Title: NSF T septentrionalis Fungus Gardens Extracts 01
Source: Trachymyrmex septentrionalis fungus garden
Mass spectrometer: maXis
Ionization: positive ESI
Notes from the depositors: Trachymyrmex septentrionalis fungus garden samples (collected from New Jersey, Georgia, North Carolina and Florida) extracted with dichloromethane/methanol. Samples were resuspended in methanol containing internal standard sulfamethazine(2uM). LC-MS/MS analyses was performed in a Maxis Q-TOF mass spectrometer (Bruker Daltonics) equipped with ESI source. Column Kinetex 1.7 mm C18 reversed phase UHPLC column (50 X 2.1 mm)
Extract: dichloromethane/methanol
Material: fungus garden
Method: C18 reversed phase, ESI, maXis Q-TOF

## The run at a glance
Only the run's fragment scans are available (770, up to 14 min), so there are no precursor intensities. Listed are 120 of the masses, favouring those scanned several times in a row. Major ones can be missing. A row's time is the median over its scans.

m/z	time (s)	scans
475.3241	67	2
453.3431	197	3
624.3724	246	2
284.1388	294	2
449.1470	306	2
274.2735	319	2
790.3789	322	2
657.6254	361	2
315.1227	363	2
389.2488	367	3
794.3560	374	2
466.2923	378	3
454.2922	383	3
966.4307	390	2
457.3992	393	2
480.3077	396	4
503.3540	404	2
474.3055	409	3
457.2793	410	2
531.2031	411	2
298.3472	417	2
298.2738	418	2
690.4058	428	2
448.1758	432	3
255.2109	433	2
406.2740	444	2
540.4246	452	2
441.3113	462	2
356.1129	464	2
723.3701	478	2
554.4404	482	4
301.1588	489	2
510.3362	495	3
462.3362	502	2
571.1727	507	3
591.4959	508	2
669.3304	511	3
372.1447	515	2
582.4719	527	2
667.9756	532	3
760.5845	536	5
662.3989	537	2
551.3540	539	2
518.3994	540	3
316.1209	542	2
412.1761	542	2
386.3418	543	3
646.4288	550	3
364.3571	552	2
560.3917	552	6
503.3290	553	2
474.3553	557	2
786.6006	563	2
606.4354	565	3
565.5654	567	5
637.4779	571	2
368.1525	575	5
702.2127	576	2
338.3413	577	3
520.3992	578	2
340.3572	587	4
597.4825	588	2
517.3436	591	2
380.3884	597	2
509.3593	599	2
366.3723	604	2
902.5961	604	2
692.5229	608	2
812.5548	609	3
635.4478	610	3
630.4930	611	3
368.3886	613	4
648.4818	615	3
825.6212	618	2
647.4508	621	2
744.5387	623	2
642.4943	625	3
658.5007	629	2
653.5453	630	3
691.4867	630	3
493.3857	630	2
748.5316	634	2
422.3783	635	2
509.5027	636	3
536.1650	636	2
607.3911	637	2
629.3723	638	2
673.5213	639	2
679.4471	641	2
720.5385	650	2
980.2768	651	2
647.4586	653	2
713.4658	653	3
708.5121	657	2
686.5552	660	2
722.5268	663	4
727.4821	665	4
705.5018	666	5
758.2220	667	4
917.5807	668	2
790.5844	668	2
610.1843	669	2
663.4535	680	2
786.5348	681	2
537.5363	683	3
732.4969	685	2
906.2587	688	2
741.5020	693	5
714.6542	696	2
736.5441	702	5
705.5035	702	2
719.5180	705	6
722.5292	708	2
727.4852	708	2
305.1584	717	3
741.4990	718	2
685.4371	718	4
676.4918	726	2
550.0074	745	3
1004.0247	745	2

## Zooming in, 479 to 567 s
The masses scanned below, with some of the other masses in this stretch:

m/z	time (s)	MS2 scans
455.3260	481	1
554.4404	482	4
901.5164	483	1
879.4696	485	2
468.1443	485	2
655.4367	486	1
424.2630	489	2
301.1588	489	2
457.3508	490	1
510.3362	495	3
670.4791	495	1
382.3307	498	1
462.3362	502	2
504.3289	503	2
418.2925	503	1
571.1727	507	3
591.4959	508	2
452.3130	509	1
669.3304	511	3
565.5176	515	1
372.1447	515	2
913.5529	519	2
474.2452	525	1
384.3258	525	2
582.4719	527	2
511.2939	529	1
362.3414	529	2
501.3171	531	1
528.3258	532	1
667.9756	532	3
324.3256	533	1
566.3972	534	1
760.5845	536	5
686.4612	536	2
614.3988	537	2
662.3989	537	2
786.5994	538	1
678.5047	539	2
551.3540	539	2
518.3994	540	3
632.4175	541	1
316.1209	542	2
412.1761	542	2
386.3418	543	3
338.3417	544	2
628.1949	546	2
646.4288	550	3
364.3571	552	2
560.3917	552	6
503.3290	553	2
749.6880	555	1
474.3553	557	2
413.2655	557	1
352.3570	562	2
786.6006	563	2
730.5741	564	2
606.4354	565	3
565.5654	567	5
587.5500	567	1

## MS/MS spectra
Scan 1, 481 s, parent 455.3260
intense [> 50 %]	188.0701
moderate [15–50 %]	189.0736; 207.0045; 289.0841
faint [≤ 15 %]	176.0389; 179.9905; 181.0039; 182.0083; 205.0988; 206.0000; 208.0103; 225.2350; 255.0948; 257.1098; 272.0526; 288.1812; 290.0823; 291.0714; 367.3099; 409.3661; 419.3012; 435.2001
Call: C28H43N2O3+; most likely C28H42N2O3 as [M+H]+. No structure assigned.
Annotated peaks:
- m/z 188.0701 C11H10NO2+

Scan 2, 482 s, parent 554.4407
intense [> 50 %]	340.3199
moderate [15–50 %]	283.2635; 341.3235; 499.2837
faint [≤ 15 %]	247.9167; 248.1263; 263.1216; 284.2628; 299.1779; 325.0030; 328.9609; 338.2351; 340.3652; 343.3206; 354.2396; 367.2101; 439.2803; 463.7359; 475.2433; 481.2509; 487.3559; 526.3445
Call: Formula candidates: C32H60NO6+, score 0.21.

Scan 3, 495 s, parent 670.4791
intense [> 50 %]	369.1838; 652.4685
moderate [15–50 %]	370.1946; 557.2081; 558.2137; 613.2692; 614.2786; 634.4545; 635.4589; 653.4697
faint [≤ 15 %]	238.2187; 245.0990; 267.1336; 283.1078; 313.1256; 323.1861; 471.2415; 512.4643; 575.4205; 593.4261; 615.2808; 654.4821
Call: Tentative composition C39H64N3O6+.

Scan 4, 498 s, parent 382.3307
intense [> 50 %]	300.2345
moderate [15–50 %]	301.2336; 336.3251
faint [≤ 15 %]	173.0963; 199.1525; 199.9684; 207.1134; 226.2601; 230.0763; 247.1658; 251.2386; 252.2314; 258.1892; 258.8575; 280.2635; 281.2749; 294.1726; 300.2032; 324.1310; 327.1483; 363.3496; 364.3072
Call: Tentative composition C23H44NO3+.

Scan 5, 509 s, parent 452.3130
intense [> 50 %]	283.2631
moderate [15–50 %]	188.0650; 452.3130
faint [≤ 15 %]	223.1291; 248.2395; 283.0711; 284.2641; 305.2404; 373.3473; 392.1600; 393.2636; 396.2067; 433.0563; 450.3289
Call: Formula candidates: C22H47NO6P+, score 0.14.

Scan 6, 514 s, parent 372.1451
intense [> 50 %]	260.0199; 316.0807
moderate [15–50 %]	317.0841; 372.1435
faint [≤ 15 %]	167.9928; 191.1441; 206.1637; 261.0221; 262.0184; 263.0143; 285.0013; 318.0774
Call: C21H26NOS2+; most likely C21H25NOS2 as [M+H]+. No structure assigned.
Annotated peaks:
- m/z 372.1435 C21H26NOS2+ (precursor)
- m/z 316.0807 C17H18NOS2+ (C4H8 lost)
- m/z 260.0199 C13H10NOS2+
- m/z 167.9928 C7H6NS2+
Structure candidates for C21H25NOS2 [M+H]+, most likely first:
- CC(C)(C)c1cc(Sc2nc3ccccc3s2)cc(C(C)(C)C)c1O (in silico) 0.19
- CC(C)(C)c1cc(Sc2nc3ccccc3s2)c(O)c(C(C)(C)C)c1 (in silico) 0.04
- not listed 0.77

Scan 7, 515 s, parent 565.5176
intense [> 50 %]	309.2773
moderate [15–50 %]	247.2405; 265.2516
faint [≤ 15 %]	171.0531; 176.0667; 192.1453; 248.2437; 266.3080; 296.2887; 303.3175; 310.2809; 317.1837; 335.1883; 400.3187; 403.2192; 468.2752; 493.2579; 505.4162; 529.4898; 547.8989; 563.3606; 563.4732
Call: Composition C36H69O4+; not identified further. Likely class: Fatty Acyls.
Annotated peaks:
- m/z 309.2773 C20H37O2+
- m/z 265.2516 C18H33O+

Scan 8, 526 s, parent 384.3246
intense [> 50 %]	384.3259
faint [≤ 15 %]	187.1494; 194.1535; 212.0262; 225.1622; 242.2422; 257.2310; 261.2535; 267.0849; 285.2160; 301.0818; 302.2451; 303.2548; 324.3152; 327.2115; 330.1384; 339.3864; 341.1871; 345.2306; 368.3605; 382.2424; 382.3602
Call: Composition C26H42NO+; not identified further. This scan alone may not settle the call.

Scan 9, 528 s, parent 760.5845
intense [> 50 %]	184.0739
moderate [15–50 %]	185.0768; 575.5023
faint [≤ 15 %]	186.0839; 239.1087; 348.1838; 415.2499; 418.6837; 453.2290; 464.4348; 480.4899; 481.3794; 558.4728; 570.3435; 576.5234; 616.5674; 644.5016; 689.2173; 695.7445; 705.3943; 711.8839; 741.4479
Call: Level 3: PC 34:1 | C42H82NO8P | [M+H]+. Only the total of carbons and double bonds is known.
Annotated peaks:
- m/z 644.5016 C36H71NO6P+
- m/z 616.5674 C40H74NO3+
- m/z 575.5023 C37H67O4+
- m/z 481.3794 C29H54O3P+
- m/z 184.0739 C5H15NO4P+

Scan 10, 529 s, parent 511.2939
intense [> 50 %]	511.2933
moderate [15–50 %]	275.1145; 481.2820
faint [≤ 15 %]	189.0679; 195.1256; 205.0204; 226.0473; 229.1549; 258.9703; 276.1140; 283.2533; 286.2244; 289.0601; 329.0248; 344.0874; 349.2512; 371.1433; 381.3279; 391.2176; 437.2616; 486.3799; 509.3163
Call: Composition C29H45NaO4P+; not identified further. Another ion of the same compound would help confirm this.

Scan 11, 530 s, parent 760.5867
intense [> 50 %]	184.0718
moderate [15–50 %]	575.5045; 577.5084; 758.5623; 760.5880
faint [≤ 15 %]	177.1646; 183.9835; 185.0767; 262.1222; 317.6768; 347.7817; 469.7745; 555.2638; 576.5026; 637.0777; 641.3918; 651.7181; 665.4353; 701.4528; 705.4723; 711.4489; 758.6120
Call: [M+H]+ of PC 34:1, C42H82NO8P (rule-based lipid annotation).
Annotated peaks:
- m/z 760.5880 C42H83NO8P+ (precursor)
- m/z 575.5045 C37H67O4+
- m/z 262.1222 C18H16NO+

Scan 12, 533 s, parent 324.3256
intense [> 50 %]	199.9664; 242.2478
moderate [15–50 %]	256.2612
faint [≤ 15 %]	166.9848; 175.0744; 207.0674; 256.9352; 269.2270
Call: C21H42NO+; most likely C21H41NO as [M+H]+. No structure assigned.

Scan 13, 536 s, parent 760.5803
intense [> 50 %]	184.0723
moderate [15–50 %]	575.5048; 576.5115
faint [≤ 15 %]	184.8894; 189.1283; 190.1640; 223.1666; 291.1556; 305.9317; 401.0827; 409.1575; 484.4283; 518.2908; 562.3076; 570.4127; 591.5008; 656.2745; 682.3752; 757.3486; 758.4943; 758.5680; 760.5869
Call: Fragments are those of a phosphatidylcholine. Mass fits PC 34:1, C42H82NO8P, as [M+H]+. Only the total of carbons and double bonds is known.
Annotated peaks:
- m/z 760.5869 C42H83NO8P+ (precursor)
- m/z 575.5048 C37H67O4+
- m/z 570.4127 C28H61NO8P+
- m/z 184.0723 C5H15NO4P+

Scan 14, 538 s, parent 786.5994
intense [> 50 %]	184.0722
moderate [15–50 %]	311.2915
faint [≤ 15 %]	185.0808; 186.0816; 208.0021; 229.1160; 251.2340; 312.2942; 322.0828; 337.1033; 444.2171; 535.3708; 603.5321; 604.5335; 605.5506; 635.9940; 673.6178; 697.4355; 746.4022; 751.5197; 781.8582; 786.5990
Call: Fragments are those of a phosphatidylcholine. Mass fits PC 36:2, C44H84NO8P, as [M+H]+. Only the total of carbons and double bonds is known.
Annotated peaks:
- m/z 786.5990 C44H85NO8P+ (precursor)
- m/z 605.5506 C39H73O4+
- m/z 603.5321 C39H71O4+
- m/z 337.1033 C13H22O8P+
- m/z 185.0808 C9H13O4+
- m/z 184.0722 C5H15NO4P+

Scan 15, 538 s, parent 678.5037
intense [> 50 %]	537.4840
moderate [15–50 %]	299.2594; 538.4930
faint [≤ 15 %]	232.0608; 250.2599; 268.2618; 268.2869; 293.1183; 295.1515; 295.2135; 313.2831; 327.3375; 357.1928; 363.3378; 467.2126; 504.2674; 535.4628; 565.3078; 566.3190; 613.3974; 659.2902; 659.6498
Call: Lipid: PE 31:0 (C36H72NO8P, [M+H]+).
Annotated peaks:
- m/z 299.2594 C21H33N+•
- m/z 295.2135 C17H29NO3+•

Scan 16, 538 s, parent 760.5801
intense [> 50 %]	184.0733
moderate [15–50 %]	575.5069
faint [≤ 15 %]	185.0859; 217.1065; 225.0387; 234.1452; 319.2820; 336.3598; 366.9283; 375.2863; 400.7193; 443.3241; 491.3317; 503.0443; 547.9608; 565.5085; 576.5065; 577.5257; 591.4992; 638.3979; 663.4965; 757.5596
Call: [M+H]+ of PC 34:1, C42H82NO8P (rule-based lipid annotation). Sum composition; the individual chains are not resolved.
Annotated peaks:
- m/z 663.4965 C36H72O8P+ (C6H11N lost)
- m/z 591.4992 C37H67O5+
- m/z 575.5069 C40H65NO+•
- m/z 217.1065 C10H17O5+
- m/z 184.0733 C5H15NO4P+

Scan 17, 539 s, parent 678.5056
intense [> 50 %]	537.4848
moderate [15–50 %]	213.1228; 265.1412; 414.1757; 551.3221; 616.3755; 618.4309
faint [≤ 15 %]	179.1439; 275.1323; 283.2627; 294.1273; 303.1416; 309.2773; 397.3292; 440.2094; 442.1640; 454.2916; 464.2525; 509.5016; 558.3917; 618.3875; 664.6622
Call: PE 31:0, C36H72NO8P, [M+H]+; phosphatidylethanolamine by its class-specific fragments.
Annotated peaks:
- m/z 537.4848 C34H65O4+
- m/z 454.2916 C21H45NO7P+
- m/z 397.3292 C24H45O4+
- m/z 309.2773 C20H37O2+
- m/z 283.2627 C18H35O2+

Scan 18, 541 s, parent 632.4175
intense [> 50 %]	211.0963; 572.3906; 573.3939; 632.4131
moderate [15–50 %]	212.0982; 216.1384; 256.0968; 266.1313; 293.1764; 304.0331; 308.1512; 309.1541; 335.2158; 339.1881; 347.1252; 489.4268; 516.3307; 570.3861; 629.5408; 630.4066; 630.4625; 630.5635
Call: Tentative composition C36H58NO8+. This scan alone may not settle the call.

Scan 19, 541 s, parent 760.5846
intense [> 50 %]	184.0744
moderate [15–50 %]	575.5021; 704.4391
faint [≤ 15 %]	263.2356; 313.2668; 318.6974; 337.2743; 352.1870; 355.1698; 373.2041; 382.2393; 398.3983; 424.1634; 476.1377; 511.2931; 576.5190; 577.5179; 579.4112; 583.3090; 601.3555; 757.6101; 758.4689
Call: phosphatidylcholine; PC 34:1; C42H82NO8P; [M+H]+. Only the total of carbons and double bonds is known.
Annotated peaks:
- m/z 577.5179 C37H69O4+
- m/z 575.5021 C37H67O4+
- m/z 398.3983 C25H52NO2+
- m/z 352.1870 C15H31NO6P+
- m/z 337.2743 C21H37O3+
- m/z 263.2356 C18H31O+

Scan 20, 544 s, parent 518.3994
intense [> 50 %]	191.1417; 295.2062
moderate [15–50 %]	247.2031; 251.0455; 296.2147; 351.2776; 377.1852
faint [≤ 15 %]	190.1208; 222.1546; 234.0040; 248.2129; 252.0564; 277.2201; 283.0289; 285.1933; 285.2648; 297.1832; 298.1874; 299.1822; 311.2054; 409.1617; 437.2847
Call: Composition C35H52NO2+; not identified further. This scan alone may not settle the call.

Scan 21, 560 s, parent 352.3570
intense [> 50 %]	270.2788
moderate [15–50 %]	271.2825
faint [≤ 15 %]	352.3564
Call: C23H46NO+; most likely C23H45NO as [M+H]+. No structure assigned.
Annotated peaks:
- m/z 352.3564 C23H46NO+ (precursor)
- m/z 270.2788 C17H36NO+ (C6H10 lost)
Structure candidates for C23H45NO [M+H]+, most likely first:
- N-cyclohexylheptadecanamide, CCCCCCCCCCCCCCCCC(=O)NC1CCCCC1 0.25
- CCCCCCCCCCCCCCCC(=O)N(C)C1CCCCC1 (in silico) 0.04
- not listed 0.71

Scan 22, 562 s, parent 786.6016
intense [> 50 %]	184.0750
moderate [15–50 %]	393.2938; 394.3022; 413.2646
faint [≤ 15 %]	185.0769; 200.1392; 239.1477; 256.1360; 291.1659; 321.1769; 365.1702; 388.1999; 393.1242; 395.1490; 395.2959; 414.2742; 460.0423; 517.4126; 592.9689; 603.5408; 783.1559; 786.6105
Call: Composition C44H85NO8P+; not identified further. Likely class: Glycerophospholipids.
Annotated peaks:
- m/z 413.2646 C19H42O7P+
- m/z 395.2959 C27H39O2+
- m/z 365.1702 C16H30O7P+
- m/z 184.0750 C12H10NO+

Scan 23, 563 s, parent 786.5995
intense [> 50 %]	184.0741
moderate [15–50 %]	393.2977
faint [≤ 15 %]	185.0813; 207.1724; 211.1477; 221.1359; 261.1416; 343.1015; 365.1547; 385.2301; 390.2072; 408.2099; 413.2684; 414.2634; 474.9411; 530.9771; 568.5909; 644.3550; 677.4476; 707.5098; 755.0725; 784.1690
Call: Fragments are those of a phosphatidylcholine. Mass fits PC 36:2, C44H84NO8P, as [M+H]+.
Annotated peaks:
- m/z 414.2634 C25H36NO4+
- m/z 413.2684 C26H37O4+
- m/z 393.2977 C24H41O4+
- m/z 211.1477 C16H19+
- m/z 185.0813 C9H13O4+
- m/z 184.0741 C5H15NO4P+

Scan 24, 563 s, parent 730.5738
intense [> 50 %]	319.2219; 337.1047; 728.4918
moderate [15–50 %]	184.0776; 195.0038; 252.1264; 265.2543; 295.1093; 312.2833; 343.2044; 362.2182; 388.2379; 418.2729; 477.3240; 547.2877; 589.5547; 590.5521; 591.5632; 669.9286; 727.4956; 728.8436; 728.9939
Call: Composition C41H81NO7P+; not identified further. This scan alone may not settle the call.

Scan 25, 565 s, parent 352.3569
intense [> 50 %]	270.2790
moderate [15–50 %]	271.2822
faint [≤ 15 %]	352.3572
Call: C23H46NO+; most likely C23H45NO as [M+H]+. No structure assigned.
Annotated peaks:
- m/z 352.3572 C23H46NO+ (precursor)
- m/z 270.2790 C17H36NO+ (C6H10 lost)
Structure candidates for C23H45NO [M+H]+, most likely first:
- N-cyclohexylheptadecanamide, CCCCCCCCCCCCCCCCC(=O)NC1CCCCC1 0.25
- CCCCCCCCCCCCCCCC(=O)N(C)C1CCCCC1 (in silico) 0.04
- not listed 0.71

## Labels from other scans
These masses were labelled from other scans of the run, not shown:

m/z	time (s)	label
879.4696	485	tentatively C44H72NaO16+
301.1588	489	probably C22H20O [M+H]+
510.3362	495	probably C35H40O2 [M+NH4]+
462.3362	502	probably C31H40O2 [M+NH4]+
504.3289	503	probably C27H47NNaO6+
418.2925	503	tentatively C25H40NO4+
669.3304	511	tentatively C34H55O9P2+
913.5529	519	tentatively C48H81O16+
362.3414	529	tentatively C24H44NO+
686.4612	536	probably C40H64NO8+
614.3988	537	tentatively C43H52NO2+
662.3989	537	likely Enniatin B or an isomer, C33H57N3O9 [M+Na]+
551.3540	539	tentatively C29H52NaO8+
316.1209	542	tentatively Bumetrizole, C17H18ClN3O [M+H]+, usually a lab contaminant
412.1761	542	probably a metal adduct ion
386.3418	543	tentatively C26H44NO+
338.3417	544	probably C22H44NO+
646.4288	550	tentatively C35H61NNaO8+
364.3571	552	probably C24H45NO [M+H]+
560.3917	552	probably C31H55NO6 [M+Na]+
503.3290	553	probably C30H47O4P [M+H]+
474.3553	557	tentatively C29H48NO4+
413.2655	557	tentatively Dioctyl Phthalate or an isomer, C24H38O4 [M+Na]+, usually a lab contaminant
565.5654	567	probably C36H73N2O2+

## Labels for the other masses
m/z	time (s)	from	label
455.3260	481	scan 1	probably C28H42N2O3 [M+H]+
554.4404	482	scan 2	unlabelled
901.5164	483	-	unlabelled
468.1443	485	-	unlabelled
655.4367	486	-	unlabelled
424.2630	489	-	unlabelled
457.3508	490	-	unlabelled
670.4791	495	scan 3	tentatively C39H64N3O6+
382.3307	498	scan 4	tentatively C23H44NO3+
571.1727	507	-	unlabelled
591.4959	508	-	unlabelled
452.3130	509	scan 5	unlabelled
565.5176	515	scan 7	C36H69O4+
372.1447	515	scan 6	probably C21H25NOS2 [M+H]+
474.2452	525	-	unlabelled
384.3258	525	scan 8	probably C26H42NO+
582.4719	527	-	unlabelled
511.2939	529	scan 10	probably C29H45NaO4P+
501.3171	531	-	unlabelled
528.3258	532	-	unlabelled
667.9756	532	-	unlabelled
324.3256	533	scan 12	probably C21H41NO [M+H]+
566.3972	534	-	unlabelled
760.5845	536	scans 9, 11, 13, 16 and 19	PC 34:1, C42H82NO8P [M+H]+
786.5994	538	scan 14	PC 36:2, C44H84NO8P [M+H]+
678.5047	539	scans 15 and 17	PE 31:0, C36H72NO8P [M+H]+
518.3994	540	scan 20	probably C35H52NO2+
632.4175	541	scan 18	tentatively C36H58NO8+
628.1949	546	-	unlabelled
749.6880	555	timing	probably [2M+Na]+ of the molecule that gives 364.3571 (C24H45NO)
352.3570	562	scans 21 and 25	probably C23H45NO [M+H]+
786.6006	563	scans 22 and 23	PC 36:2, C44H84NO8P [M+H]+
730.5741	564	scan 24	probably C41H81NO7P+
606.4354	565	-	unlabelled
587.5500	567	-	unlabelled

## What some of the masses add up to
- At 552 s, 2 masses probably come from one molecule, C24H45NO: 364.3571 [M+H]+ and 749.6880 [2M+Na]+.